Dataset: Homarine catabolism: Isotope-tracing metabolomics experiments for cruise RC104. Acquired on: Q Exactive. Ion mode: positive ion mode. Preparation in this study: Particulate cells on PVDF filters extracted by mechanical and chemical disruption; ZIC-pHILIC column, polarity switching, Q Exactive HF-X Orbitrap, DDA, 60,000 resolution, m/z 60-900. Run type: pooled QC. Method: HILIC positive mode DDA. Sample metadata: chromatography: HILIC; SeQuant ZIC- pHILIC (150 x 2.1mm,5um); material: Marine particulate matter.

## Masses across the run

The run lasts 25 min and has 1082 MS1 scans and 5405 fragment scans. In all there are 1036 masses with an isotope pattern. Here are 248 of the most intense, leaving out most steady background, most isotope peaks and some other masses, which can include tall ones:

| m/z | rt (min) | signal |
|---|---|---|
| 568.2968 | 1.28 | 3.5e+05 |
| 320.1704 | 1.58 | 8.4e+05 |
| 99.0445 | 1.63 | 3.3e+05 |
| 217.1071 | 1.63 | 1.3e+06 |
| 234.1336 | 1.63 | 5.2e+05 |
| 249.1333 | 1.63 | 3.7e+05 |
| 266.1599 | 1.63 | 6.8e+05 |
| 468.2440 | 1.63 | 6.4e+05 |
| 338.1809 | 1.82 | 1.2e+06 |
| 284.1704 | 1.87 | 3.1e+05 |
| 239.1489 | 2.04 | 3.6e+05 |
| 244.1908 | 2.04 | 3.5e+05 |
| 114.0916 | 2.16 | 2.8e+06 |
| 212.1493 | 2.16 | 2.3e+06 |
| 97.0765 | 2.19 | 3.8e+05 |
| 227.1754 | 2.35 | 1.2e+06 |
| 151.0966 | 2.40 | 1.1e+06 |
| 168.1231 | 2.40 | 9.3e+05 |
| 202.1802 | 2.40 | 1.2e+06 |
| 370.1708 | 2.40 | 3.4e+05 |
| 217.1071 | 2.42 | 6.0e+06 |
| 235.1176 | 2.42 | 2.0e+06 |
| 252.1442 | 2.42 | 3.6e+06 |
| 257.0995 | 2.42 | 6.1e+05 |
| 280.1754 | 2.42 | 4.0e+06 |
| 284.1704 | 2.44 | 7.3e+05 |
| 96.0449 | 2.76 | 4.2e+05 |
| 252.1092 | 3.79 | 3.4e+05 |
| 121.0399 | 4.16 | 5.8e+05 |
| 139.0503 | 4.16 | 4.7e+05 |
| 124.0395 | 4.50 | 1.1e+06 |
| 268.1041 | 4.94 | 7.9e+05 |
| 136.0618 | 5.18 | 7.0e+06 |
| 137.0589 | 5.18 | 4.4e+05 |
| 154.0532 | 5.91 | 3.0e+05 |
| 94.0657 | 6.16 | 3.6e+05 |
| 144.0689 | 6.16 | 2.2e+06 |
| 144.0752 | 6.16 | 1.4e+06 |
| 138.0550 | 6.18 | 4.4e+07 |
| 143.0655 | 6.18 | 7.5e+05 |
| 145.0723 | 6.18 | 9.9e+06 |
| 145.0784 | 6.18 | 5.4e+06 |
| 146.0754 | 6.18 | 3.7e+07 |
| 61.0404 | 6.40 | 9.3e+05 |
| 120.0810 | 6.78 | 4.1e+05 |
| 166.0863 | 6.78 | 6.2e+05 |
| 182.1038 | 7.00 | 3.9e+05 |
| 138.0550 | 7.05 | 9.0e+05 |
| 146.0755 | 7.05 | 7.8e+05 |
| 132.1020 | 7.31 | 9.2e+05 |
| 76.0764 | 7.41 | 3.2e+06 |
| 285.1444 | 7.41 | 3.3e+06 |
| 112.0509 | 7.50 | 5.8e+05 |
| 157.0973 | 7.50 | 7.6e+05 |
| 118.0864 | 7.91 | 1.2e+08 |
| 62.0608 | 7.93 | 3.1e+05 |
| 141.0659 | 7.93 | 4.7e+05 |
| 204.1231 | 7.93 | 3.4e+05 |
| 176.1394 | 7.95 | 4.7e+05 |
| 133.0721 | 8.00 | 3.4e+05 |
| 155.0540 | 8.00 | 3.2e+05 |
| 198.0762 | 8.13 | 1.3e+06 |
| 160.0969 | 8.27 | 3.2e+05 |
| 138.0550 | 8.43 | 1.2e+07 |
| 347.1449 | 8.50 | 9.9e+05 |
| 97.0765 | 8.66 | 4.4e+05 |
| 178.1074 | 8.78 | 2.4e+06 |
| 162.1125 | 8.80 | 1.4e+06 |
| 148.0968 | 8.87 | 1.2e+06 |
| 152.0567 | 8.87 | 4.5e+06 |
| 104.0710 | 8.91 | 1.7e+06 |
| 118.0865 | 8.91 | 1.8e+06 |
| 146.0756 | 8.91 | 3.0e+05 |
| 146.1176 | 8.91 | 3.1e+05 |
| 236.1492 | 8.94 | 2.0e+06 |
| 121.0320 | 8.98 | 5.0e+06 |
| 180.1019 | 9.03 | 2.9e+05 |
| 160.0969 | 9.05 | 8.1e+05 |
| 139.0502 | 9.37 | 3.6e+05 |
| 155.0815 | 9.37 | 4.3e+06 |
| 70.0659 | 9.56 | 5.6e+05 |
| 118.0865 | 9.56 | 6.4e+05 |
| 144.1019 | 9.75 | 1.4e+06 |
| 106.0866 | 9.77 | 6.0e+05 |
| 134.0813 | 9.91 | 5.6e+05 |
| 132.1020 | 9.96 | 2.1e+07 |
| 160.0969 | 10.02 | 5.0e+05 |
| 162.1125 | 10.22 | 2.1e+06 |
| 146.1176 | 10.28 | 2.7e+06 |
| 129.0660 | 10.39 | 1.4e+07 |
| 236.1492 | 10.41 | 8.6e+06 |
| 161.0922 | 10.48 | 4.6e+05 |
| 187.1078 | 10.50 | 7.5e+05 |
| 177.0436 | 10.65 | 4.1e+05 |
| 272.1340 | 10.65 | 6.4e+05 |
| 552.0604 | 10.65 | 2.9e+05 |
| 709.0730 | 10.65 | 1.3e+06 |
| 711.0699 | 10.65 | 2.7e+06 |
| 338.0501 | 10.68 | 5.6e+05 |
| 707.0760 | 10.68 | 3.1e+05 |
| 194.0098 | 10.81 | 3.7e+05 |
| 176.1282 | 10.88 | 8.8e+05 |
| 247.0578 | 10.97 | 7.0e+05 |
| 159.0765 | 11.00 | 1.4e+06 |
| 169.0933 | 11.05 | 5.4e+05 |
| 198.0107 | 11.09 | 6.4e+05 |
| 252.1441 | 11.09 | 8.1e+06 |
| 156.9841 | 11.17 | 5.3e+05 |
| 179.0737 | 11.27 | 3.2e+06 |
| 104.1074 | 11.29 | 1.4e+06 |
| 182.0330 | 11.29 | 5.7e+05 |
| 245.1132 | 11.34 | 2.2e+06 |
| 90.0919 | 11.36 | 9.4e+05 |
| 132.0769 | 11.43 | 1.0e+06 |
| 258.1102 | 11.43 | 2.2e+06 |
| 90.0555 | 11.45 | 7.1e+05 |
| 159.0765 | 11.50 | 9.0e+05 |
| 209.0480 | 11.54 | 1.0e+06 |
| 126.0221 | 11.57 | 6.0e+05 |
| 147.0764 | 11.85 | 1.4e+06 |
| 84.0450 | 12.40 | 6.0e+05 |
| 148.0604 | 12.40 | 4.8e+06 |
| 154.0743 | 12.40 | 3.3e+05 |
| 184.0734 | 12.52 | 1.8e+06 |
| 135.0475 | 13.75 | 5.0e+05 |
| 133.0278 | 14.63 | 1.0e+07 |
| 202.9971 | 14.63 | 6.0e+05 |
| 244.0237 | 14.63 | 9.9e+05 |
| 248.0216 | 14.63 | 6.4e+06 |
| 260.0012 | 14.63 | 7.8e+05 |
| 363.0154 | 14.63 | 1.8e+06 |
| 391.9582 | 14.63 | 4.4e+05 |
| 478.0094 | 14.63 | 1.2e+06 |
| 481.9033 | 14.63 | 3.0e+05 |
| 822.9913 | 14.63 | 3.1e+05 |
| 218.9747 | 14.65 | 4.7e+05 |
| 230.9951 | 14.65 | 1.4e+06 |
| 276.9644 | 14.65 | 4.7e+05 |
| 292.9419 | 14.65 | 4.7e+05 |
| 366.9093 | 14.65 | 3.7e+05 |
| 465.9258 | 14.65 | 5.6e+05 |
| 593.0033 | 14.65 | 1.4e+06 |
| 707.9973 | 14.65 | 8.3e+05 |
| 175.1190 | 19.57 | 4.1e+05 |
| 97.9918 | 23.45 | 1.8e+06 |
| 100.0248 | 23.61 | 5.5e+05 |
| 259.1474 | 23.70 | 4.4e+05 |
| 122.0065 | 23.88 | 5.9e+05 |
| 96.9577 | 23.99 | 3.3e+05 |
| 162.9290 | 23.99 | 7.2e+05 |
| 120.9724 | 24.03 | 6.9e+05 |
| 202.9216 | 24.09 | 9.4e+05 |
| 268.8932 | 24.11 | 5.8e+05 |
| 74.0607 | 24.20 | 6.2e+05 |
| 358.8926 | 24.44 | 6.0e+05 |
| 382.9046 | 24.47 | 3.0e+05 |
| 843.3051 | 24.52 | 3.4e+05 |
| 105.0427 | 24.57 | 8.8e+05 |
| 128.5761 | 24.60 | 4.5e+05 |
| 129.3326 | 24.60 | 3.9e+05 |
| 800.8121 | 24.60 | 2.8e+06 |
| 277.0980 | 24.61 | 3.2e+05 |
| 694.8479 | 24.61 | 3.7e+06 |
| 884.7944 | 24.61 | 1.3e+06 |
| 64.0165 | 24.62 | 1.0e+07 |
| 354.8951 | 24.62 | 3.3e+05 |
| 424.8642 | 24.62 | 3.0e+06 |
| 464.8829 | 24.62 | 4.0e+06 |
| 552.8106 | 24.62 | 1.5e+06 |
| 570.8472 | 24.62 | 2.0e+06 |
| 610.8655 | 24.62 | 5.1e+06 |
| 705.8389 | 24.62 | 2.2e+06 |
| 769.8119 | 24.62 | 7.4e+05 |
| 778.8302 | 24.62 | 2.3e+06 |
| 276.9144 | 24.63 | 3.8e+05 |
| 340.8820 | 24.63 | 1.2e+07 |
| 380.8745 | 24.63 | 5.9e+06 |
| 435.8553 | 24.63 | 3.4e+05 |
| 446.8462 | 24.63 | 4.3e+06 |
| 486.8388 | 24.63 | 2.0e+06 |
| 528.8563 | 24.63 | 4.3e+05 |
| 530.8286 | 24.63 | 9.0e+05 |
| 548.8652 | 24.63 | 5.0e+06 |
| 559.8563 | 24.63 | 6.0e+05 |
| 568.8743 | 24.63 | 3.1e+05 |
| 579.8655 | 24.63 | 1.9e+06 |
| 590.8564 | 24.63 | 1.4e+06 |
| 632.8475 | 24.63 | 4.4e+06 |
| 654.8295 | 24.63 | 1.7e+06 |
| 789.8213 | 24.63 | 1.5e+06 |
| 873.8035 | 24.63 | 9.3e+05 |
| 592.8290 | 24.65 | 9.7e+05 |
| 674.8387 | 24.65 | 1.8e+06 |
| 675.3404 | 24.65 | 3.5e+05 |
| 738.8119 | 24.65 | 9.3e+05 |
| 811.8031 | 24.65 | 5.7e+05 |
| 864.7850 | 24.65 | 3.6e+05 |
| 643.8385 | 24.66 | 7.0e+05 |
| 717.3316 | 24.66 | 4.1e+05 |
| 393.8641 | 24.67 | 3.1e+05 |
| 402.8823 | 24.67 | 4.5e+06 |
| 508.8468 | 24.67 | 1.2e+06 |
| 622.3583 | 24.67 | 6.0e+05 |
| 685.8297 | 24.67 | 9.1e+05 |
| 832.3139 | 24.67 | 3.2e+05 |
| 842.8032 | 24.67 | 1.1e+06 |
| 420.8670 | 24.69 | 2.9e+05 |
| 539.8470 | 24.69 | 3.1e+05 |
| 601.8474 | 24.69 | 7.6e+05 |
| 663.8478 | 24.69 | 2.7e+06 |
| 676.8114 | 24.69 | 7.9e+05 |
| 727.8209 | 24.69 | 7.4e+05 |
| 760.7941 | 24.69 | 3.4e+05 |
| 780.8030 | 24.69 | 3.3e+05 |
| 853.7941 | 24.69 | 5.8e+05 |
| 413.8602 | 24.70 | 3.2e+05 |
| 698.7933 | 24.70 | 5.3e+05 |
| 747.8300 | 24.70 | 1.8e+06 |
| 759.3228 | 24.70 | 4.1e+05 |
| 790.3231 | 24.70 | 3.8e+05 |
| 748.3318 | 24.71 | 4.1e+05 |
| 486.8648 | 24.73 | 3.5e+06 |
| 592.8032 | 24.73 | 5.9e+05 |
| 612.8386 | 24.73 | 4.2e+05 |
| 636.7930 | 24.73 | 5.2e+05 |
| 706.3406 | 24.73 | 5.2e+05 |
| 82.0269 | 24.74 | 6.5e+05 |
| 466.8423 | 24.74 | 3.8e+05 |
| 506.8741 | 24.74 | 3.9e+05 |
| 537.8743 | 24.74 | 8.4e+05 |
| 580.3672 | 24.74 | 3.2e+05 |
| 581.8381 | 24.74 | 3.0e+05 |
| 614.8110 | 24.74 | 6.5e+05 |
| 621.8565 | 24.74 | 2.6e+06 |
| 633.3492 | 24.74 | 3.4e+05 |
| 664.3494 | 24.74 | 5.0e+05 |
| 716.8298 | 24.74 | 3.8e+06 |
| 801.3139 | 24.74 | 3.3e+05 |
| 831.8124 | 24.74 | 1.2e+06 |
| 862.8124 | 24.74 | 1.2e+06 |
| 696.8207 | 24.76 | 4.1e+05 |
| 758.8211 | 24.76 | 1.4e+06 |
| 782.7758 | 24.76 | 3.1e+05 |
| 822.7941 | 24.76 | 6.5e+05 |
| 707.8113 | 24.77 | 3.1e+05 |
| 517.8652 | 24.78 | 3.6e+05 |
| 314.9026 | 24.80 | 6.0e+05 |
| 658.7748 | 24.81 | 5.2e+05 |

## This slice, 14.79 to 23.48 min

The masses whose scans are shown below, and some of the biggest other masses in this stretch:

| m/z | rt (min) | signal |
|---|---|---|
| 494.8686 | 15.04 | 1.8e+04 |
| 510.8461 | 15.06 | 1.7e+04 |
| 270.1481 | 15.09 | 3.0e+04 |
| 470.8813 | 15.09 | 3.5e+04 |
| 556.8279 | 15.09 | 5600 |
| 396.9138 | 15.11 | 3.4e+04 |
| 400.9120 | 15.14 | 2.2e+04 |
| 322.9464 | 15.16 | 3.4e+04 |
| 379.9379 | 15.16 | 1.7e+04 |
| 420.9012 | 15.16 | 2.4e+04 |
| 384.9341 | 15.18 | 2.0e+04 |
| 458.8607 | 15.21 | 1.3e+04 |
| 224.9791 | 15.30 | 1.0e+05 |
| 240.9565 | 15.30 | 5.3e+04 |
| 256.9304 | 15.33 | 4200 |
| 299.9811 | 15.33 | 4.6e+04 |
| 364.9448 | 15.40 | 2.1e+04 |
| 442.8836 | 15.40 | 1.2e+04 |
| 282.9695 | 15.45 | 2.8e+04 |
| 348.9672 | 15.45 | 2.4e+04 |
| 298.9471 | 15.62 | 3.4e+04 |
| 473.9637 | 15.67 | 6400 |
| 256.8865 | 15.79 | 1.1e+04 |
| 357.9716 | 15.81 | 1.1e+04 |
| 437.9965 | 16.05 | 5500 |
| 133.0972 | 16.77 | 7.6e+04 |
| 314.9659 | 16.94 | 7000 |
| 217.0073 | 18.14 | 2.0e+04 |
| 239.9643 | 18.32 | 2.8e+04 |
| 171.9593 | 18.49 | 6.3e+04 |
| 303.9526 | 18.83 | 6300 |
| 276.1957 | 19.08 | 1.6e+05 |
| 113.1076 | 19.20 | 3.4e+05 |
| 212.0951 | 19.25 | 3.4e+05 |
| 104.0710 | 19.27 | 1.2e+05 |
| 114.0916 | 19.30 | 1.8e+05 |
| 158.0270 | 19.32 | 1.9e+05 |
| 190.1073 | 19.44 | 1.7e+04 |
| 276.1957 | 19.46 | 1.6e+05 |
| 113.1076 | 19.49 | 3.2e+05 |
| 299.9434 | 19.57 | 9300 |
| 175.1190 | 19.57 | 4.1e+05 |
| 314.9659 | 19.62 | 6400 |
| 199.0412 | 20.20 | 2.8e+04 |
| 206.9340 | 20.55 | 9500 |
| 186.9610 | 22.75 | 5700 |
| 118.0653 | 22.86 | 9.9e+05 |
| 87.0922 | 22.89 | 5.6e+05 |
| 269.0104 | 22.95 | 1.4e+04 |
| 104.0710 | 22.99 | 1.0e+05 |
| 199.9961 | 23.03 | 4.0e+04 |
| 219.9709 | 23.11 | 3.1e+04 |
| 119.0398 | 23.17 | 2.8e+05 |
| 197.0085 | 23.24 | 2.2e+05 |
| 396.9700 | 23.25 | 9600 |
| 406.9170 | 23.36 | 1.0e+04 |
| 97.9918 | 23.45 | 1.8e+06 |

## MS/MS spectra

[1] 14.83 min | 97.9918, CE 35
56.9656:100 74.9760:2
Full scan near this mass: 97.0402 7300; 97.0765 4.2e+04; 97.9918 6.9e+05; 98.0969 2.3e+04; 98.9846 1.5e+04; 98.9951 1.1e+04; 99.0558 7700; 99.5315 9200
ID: Reads as inorganic or metal-containing ion. This scan alone may not settle the call. Confidence 0.78.

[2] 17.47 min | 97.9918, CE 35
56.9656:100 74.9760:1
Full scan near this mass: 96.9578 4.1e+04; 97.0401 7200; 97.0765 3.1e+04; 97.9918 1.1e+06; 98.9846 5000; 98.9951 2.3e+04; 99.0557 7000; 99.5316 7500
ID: Reads as inorganic or metal-containing ion. This scan alone may not settle the call. Confidence 0.78.

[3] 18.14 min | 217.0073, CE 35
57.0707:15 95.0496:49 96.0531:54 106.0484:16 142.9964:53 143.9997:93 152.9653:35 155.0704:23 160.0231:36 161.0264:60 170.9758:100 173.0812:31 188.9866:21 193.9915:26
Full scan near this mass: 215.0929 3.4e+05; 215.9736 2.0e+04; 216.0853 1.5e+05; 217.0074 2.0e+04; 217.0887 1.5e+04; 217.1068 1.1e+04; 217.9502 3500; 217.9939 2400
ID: No annotation. The spectrum may be mixed.

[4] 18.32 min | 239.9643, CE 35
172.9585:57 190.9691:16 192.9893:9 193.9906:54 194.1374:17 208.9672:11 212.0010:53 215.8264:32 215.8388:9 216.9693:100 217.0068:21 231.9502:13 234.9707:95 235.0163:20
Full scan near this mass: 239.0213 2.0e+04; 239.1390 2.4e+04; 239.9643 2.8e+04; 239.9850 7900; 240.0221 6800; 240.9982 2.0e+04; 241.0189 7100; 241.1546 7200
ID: Reads as inorganic or metal-containing ion. Confidence 0.80.

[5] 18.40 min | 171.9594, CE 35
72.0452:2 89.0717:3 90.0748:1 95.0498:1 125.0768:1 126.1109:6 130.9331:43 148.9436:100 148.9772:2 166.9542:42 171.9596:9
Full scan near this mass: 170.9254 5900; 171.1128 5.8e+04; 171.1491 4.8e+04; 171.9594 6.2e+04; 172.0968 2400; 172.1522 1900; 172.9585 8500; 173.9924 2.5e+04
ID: Reads as inorganic or metal-containing ion. Confidence 0.80.

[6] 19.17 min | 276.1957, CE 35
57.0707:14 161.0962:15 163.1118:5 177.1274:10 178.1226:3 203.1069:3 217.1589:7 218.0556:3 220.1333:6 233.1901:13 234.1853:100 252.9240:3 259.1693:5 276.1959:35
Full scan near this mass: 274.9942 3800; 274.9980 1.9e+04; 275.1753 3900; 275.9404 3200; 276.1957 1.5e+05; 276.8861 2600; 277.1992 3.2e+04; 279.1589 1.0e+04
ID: Composition C17H26NO2+; not identified further. Confidence 0.93.
Possible structures for C17H25NO2 [M+H]+ (probability): CC(C)(C)c1cc(C2CC(=O)N2)cc(C(C)(C)C)c1O (in silico) 0.10; 3-(3,5-ditert-butyl-2-hydroxyphenyl)prop-2-enamide, CC(C)(C)c1cc(C=CC(N)=O)c(O)c(C(C)(C)C)c1 0.03; not listed 0.87
Peak assignments: m/z 276.1959 C17H26NO2+ precursor; m/z 259.1693 C17H23O2+ (loss of NH3); m/z 234.1853 C15H24NO+ (loss of C2H2O); m/z 233.1901 C16H25O+ (loss of HNCO); m/z 220.1333 C13H18NO2+ (loss of C4H8); m/z 217.1589 C15H21O+ (loss of C2H5NO); m/z 177.1274 C12H17O+ (loss of C5H9NO); m/z 163.1118 C11H15O+; m/z 161.0962 C11H13O+; m/z 57.0707 C4H9+

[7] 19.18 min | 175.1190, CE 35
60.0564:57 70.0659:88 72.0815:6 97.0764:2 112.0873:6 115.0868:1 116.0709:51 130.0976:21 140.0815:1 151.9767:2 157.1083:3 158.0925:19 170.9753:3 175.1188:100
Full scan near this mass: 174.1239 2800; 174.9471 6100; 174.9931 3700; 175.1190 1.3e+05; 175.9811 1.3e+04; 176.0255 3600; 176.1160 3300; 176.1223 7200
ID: [M+H]+ of Arginine (C6H14N4O2); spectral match. N=C(N)NCCCC(N)C(=O)O.
Peak assignments: m/z 175.1188 C6H15N4O2+ precursor; m/z 158.0925 C6H12N3O2+ (loss of NH3); m/z 157.1083 C6H13N4O+ (loss of H2O); m/z 130.0976 C5H12N3O+ (loss of CH3NO); m/z 116.0709 C5H10NO2+ from *CCCC(N)C(=O)O; m/z 115.0868 C5H11N2O+ (loss of CH4N2O); m/z 112.0873 C5H10N3+ (loss of CH5NO2); m/z 72.0815 C4H10N+; m/z 70.0659 C4H8N+

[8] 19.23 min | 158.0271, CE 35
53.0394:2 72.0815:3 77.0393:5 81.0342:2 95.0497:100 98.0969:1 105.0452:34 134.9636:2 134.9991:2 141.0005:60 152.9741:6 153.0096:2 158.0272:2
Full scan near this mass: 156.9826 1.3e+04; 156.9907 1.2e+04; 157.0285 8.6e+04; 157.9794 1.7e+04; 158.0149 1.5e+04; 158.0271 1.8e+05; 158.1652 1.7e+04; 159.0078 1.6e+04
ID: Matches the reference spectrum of Benzenesulfonamide. Formula C6H7NO2S, ion [M+H]+, structure c1cccc(S(=N)(=O)O)c1.
Peak assignments: m/z 158.0272 C6H8NO2S+ precursor; m/z 141.0005 C6H5O2S+ (loss of NH3); m/z 95.0497 C6H7O+ (loss of HNOS); m/z 81.0342 C5H5O+ (loss of CH3NOS); m/z 77.0393 C6H5+ phenyl; m/z 53.0394 C4H5+

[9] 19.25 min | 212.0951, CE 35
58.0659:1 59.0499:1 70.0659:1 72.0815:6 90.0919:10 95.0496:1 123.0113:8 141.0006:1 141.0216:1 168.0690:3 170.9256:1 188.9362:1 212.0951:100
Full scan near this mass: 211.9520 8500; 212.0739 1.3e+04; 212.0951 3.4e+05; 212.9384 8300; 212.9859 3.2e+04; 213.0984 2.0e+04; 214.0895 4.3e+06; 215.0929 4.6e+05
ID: Composition C7H18NO4S+; not identified further. Confidence 1.00. Likely class: Organic sulfonic acids and derivatives.
Peak assignments: m/z 212.0951 C7H18NO4S+ precursor; m/z 168.0690 C5H14NO3S+ (loss of C2H4O); m/z 141.0216 C3H9O4S+ (loss of C4H9N); m/z 123.0113 C3H7O3S+ (loss of C4H11NO); m/z 95.0496 C6H7O+; m/z 90.0919 C4H12NO+; m/z 72.0815 C4H10N+; m/z 70.0659 C4H8N+; m/z 59.0499 C3H7O+; m/z 58.0659 C3H8N+

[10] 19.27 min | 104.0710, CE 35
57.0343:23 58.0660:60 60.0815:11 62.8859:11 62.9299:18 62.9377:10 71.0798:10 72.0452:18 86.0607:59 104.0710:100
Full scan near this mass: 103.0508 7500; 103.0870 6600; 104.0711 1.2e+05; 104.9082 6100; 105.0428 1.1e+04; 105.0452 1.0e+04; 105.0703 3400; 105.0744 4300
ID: C4H10NO2+; most likely C4H9NO2 as [M+H]+. No structure assigned. Confidence 0.97.
Possible structures for C4H9NO2 [M+H]+ (probability): 3-aminoisobutanoic acid, CC(CN)C(=O)O 0.46; not listed 0.54
Peak assignments: m/z 104.0710 C4H10NO2+ precursor; m/z 86.0607 C4H8NO+ (loss of H2O); m/z 72.0452 C3H6NO+ (loss of CH4O); m/z 60.0815 C3H10N+ (loss of CO2); m/z 58.0660 C3H8N+ (loss of CH2O2); m/z 57.0343 C3H5O+ (loss of CH5NO)

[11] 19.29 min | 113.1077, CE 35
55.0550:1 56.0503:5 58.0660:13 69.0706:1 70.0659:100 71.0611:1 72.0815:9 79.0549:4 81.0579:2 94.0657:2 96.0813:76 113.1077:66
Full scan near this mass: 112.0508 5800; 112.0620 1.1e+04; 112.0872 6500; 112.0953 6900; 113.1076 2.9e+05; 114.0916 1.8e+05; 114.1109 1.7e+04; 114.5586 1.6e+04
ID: Composition C6H13N2+; not identified further. Confidence 1.00.
Peak assignments: m/z 113.1077 C6H13N2+ precursor; m/z 96.0813 C6H10N+ (loss of NH3); m/z 72.0815 C4H10N+ (loss of C2H3N); m/z 70.0659 C4H8N+ (loss of C2H5N); m/z 58.0660 C3H8N+ (loss of C3H5N); m/z 56.0503 C3H6N+ (loss of C3H7N)

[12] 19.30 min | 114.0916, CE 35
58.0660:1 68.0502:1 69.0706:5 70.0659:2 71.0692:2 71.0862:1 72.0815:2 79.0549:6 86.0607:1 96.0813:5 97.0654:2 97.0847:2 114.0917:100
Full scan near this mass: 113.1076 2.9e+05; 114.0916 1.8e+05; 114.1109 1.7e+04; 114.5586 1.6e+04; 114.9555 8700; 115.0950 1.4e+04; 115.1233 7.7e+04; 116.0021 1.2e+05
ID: Composition C6H12NO+; not identified further. Confidence 1.00.
Peak assignments: m/z 114.0917 C6H12NO+ precursor; m/z 97.0654 C6H9O+ (loss of NH3); m/z 96.0813 C6H10N+ (loss of H2O); m/z 86.0607 C4H8NO+ (loss of C2H4); m/z 79.0549 C6H7+ (loss of H2O + NH3); m/z 72.0815 C4H10N+ (loss of C2H2O); m/z 71.0862 C5H11+ (loss of HNCO); m/z 70.0659 C4H8N+ (loss of C2H4O); m/z 69.0706 C5H9+ (loss of CH3NO); m/z 68.0502 C4H6N+ (loss of C2H6O); m/z 58.0660 C3H8N+ (loss of C3H4O)

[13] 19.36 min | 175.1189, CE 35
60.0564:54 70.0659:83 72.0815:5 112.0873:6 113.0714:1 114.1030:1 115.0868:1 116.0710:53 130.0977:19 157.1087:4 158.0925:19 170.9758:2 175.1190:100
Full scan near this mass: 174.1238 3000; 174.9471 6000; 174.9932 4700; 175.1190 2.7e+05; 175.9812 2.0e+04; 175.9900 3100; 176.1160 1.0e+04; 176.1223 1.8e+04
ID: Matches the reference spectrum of Arginine. Formula C6H14N4O2, ion [M+H]+, structure N=C(N)NCCCC(N)C(=O)O.
Peak assignments: m/z 175.1190 C6H15N4O2+ precursor; m/z 158.0925 C6H12N3O2+ (loss of NH3); m/z 157.1087 C6H13N4O+ (loss of H2O); m/z 130.0977 C5H12N3O+ (loss of CH3NO); m/z 116.0710 C5H10NO2+ from *CCCC(N)C(=O)O; m/z 115.0868 C5H11N2O+ (loss of CH4N2O); m/z 114.1030 C5H12N3+ (loss of CH3NO2); m/z 113.0714 C5H9N2O+ (loss of CH6N2O); m/z 112.0873 C5H10N3+ (loss of CH5NO2); m/z 72.0815 C4H10N+; m/z 70.0659 C4H8N+

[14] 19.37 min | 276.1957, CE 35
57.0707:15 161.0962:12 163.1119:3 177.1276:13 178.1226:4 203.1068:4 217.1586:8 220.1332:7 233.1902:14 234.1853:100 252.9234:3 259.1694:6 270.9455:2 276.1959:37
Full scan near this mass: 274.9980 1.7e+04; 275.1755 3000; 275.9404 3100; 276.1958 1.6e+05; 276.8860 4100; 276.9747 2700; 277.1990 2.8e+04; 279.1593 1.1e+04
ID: Composition C17H26NO2+; not identified further. Confidence 0.93.
Possible structures for C17H25NO2 [M+H]+ (probability): CC(C)(C)c1cc(C2CC(=O)N2)cc(C(C)(C)C)c1O (in silico) 0.10; 3-(3,5-ditert-butyl-2-hydroxyphenyl)prop-2-enamide, CC(C)(C)c1cc(C=CC(N)=O)c(O)c(C(C)(C)C)c1 0.03; not listed 0.87
Peak assignments: m/z 276.1959 C17H26NO2+ precursor; m/z 259.1694 C17H23O2+ (loss of NH3); m/z 234.1853 C15H24NO+ (loss of C2H2O); m/z 233.1902 C16H25O+ (loss of HNCO); m/z 220.1332 C13H18NO2+ (loss of C4H8); m/z 217.1586 C15H21O+ (loss of C2H5NO); m/z 177.1276 C12H17O+ (loss of C5H9NO); m/z 161.0962 C11H13O+; m/z 57.0707 C4H9+

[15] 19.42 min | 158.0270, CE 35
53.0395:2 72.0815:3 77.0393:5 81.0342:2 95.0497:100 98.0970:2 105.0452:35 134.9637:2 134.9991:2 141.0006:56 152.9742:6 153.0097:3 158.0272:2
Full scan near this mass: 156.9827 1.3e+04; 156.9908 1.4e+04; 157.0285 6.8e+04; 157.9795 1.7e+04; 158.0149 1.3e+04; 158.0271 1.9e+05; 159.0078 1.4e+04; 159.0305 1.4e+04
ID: Putatively Benzenesulfonamide (C6H7NO2S, [M+H]+): c1ccccc1S(=N)(=O)O.
Peak assignments: m/z 158.0272 C6H8NO2S+ precursor; m/z 141.0006 C6H5O2S+ (loss of NH3); m/z 95.0497 C6H7O+ (loss of HNOS); m/z 81.0342 C5H5O+ (loss of CH3NOS); m/z 77.0393 C6H5+ phenyl; m/z 53.0395 C4H5+

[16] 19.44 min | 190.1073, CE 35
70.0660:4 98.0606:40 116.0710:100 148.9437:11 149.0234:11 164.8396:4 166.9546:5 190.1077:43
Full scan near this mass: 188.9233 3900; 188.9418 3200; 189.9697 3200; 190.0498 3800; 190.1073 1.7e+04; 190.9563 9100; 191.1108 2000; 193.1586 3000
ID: Composition C8H16NO4+; not identified further. Confidence 1.00.
Peak assignments: m/z 190.1077 C8H16NO4+ precursor; m/z 116.0710 C5H10NO2+ (loss of C3H6O2); m/z 98.0606 C5H8NO+ (loss of C3H8O3); m/z 70.0660 C4H8N+

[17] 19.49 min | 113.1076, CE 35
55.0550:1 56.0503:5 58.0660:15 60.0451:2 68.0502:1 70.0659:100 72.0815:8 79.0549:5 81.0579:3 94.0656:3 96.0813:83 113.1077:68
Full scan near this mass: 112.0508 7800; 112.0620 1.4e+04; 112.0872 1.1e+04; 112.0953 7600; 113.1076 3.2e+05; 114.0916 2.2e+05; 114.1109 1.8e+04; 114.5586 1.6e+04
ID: C6H13N2+; most likely C6H12N2 as [M+H]+. No structure assigned. Confidence 0.96.
Peak assignments: m/z 113.1077 C6H13N2+ precursor; m/z 96.0813 C6H10N+ (loss of NH3); m/z 72.0815 C4H10N+ (loss of C2H3N); m/z 70.0659 C4H8N+ (loss of C2H5N); m/z 58.0660 C3H8N+ (loss of C3H5N); m/z 56.0503 C3H6N+ (loss of C3H7N)

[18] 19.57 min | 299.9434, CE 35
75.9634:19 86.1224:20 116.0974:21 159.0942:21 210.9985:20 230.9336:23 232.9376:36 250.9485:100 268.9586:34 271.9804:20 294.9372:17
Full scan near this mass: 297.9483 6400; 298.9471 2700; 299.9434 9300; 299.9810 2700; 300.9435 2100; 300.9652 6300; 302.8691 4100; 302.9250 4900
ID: Reads as inorganic or metal-containing ion. Confidence 0.65.

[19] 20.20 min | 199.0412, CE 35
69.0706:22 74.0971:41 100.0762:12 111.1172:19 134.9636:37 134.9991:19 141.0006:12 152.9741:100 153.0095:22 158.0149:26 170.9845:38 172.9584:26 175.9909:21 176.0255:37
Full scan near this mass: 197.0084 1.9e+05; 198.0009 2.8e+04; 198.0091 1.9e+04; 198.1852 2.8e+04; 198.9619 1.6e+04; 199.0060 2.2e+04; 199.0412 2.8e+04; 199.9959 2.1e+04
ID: By mass alone: 69.0706 C5H9+. The spectrum may be mixed.

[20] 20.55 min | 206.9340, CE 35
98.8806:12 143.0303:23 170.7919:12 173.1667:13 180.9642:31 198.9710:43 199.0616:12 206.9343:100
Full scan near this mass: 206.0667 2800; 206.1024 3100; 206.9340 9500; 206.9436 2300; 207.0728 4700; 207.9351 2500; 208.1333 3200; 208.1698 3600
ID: Reads as inorganic or metal-containing ion. Confidence 0.65.

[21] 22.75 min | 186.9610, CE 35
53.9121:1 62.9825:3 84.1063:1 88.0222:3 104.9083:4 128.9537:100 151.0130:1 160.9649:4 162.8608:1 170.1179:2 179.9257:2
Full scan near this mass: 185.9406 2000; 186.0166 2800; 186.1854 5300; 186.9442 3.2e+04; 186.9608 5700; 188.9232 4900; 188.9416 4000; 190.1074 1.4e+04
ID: Reads as inorganic or metal-containing ion. Confidence 0.80. The spectrum may be mixed.

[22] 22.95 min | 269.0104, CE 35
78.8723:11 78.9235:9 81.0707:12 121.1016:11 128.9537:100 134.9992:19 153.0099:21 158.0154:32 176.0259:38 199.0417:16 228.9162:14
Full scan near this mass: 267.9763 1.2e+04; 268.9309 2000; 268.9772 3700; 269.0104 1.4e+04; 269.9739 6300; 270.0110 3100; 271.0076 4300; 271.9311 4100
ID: Unknown.

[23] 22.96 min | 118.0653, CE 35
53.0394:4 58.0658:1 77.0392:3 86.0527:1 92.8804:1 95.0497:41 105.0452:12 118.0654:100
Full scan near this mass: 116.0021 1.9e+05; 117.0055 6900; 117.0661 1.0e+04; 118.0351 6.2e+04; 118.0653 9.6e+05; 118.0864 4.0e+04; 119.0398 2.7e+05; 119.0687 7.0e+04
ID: Tentative composition C8H8N+.

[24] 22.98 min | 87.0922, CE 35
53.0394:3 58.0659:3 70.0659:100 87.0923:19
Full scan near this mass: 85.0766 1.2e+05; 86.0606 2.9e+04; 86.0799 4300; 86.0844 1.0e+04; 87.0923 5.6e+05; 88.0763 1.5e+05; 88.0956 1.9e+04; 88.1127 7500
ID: C4H11N2+; most likely C4H10N2 as [M+H]+. No structure assigned. Confidence 0.85.
Possible structures for C4H10N2 [M+H]+ (probability): 2-methylprop-1-ene-1,1-diamine, CC(C)=C(N)N 0.11; 1-imino-2-methylpropan-2-amine, CC(C)(N)C=N 0.04; but-3-ene-1,1-diamine, C=CCC(N)N 0.04; 2-(methylideneamino)propan-2-amine, C=NC(C)(C)N 0.04; pyrrolidin-3-amine, NC1CCNC1 0.03; not listed 0.74
Peak assignments: m/z 87.0923 C4H11N2+ precursor; m/z 70.0659 C4H8N+ (loss of NH3)

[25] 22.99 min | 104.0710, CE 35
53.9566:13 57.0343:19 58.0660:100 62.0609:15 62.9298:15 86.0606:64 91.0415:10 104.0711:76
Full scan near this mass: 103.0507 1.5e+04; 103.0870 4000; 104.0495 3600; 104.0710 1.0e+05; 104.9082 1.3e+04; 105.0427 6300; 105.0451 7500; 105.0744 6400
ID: [M+H]+ of C4H9NO2; a weak lead is 3-aminoisobutanoic acid, CC(CN)C(=O)O or something close to it. Confidence 0.56.
Possible structures for C4H9NO2 [M+H]+ (probability): 3-aminoisobutanoic acid, CC(CN)C(=O)O 0.35; not listed 0.65
Peak assignments: m/z 104.0711 C4H10NO2+ precursor; m/z 86.0606 C4H8NO+ (loss of H2O); m/z 62.0609 C2H8NO+ (loss of C2H2O); m/z 58.0660 C3H8N+ (loss of CH2O2); m/z 57.0343 C3H5O+ (loss of CH5NO)

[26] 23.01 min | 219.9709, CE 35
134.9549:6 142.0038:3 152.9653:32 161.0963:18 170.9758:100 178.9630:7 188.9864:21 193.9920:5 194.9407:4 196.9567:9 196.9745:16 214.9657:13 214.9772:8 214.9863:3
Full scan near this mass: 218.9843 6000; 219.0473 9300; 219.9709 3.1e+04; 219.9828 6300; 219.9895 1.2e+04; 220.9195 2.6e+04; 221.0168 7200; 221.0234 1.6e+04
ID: Reads as inorganic or metal-containing ion. Confidence 0.80.

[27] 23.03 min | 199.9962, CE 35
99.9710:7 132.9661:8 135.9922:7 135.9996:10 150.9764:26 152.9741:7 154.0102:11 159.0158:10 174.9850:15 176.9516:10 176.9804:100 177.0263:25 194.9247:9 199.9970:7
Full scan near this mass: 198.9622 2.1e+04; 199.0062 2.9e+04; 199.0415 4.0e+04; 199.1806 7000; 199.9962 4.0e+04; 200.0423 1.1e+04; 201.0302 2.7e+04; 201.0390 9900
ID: Reads as inorganic or metal-containing ion. Confidence 0.80.

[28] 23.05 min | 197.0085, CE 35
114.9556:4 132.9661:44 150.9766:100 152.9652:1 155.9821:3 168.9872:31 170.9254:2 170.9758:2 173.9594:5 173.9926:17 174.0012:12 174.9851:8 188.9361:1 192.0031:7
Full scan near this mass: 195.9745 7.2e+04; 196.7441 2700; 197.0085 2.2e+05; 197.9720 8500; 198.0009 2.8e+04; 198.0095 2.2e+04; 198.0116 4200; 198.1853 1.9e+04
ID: Reads as inorganic or metal-containing ion. Confidence 0.80.

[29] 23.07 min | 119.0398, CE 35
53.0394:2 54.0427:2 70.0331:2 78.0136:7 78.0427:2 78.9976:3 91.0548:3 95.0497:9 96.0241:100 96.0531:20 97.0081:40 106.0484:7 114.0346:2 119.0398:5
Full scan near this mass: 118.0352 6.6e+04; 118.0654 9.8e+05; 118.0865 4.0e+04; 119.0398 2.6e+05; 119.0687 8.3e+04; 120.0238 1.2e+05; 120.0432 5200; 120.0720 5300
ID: Probably not a sample metabolite as such: aluminium adduct ion, AlC2H8N2O2+. Confidence 0.55.

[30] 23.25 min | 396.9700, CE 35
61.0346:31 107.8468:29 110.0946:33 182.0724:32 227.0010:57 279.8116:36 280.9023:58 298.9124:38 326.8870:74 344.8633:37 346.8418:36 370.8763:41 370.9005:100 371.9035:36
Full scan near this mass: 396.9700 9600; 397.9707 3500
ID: Reads as inorganic or metal-containing ion. Confidence 0.65.

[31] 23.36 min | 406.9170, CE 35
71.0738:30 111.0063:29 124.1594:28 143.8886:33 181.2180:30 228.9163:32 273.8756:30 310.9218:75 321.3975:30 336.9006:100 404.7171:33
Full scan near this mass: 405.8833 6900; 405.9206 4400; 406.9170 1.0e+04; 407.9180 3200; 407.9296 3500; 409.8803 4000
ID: Reads as inorganic or metal-containing ion. Confidence 0.65.

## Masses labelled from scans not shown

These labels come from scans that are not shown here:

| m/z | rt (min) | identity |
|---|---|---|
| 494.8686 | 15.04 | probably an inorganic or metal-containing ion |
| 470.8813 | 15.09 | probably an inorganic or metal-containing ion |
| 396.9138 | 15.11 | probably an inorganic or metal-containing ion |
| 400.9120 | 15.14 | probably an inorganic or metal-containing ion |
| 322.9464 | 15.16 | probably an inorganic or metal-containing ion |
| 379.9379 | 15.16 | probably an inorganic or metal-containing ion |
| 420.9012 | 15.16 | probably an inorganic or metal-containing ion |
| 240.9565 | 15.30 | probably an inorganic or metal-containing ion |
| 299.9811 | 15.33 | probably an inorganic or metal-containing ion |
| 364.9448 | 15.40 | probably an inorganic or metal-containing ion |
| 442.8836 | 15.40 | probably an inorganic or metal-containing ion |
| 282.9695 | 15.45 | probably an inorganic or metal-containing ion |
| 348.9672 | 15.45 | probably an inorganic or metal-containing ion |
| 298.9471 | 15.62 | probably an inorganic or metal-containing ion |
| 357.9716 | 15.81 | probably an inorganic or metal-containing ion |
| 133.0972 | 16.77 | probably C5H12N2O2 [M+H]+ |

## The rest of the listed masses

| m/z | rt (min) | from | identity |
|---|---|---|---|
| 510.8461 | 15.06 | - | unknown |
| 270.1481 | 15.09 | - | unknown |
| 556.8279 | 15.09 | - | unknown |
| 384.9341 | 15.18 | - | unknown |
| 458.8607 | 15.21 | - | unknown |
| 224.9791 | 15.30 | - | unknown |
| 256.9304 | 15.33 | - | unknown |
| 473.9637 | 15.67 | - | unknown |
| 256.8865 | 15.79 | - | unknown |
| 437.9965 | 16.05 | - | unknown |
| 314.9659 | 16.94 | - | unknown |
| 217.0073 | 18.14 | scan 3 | unknown |
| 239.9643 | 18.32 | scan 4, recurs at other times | probably an inorganic or metal-containing ion (perhaps background, or a peak's tail) |
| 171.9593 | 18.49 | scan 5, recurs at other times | probably an inorganic or metal-containing ion (perhaps background, or a peak's tail) |
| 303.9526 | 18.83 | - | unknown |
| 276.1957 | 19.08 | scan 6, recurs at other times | C17H26NO2+ (perhaps background, or a peak's tail) |
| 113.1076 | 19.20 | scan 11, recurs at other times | C6H13N2+ (perhaps background, or a peak's tail) |
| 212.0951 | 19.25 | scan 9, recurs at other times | C7H18NO4S+ (perhaps background, or a peak's tail) |
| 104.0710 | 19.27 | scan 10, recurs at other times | probably C4H9NO2 [M+H]+ (perhaps background, or a peak's tail) |
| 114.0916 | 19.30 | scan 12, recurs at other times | C6H12NO+ (perhaps background, or a peak's tail) |
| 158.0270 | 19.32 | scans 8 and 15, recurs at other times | putatively Benzenesulfonamide, C6H7NO2S [M+H]+ (perhaps background, or a peak's tail) |
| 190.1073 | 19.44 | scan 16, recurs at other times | C8H16NO4+ (perhaps background, or a peak's tail) |
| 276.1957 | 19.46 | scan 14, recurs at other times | C17H26NO2+ (perhaps background, or a peak's tail) |
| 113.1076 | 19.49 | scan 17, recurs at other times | probably C6H12N2 [M+H]+ (perhaps background, or a peak's tail) |
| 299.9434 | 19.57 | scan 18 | probably an inorganic or metal-containing ion |
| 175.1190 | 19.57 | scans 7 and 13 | putatively Arginine, C6H14N4O2 [M+H]+ |
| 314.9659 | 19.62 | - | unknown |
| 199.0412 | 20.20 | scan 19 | unknown |
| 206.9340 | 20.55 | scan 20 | probably an inorganic or metal-containing ion |
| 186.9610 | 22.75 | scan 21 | probably an inorganic or metal-containing ion |
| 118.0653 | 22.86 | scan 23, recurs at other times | tentatively C8H8N+ (perhaps background, or a peak's tail) |
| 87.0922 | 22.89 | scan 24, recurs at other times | probably C4H10N2 [M+H]+ (perhaps background, or a peak's tail) |
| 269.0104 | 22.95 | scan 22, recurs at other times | unknown (perhaps background, or a peak's tail) |
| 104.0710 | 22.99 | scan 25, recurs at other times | tentatively 3-aminoisobutanoic acid or an isomer, C4H9NO2 [M+H]+ (perhaps background, or a peak's tail) |
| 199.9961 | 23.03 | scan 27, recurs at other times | probably an inorganic or metal-containing ion (perhaps background, or a peak's tail) |
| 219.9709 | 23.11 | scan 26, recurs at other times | probably an inorganic or metal-containing ion (perhaps background, or a peak's tail) |
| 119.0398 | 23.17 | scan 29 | probably an aluminium adduct ion |
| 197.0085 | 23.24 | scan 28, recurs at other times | probably an inorganic or metal-containing ion (perhaps background, or a peak's tail) |
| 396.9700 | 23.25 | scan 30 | probably an inorganic or metal-containing ion |
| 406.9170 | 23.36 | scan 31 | probably an inorganic or metal-containing ion |
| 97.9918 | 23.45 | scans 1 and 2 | probably an inorganic or metal-containing ion |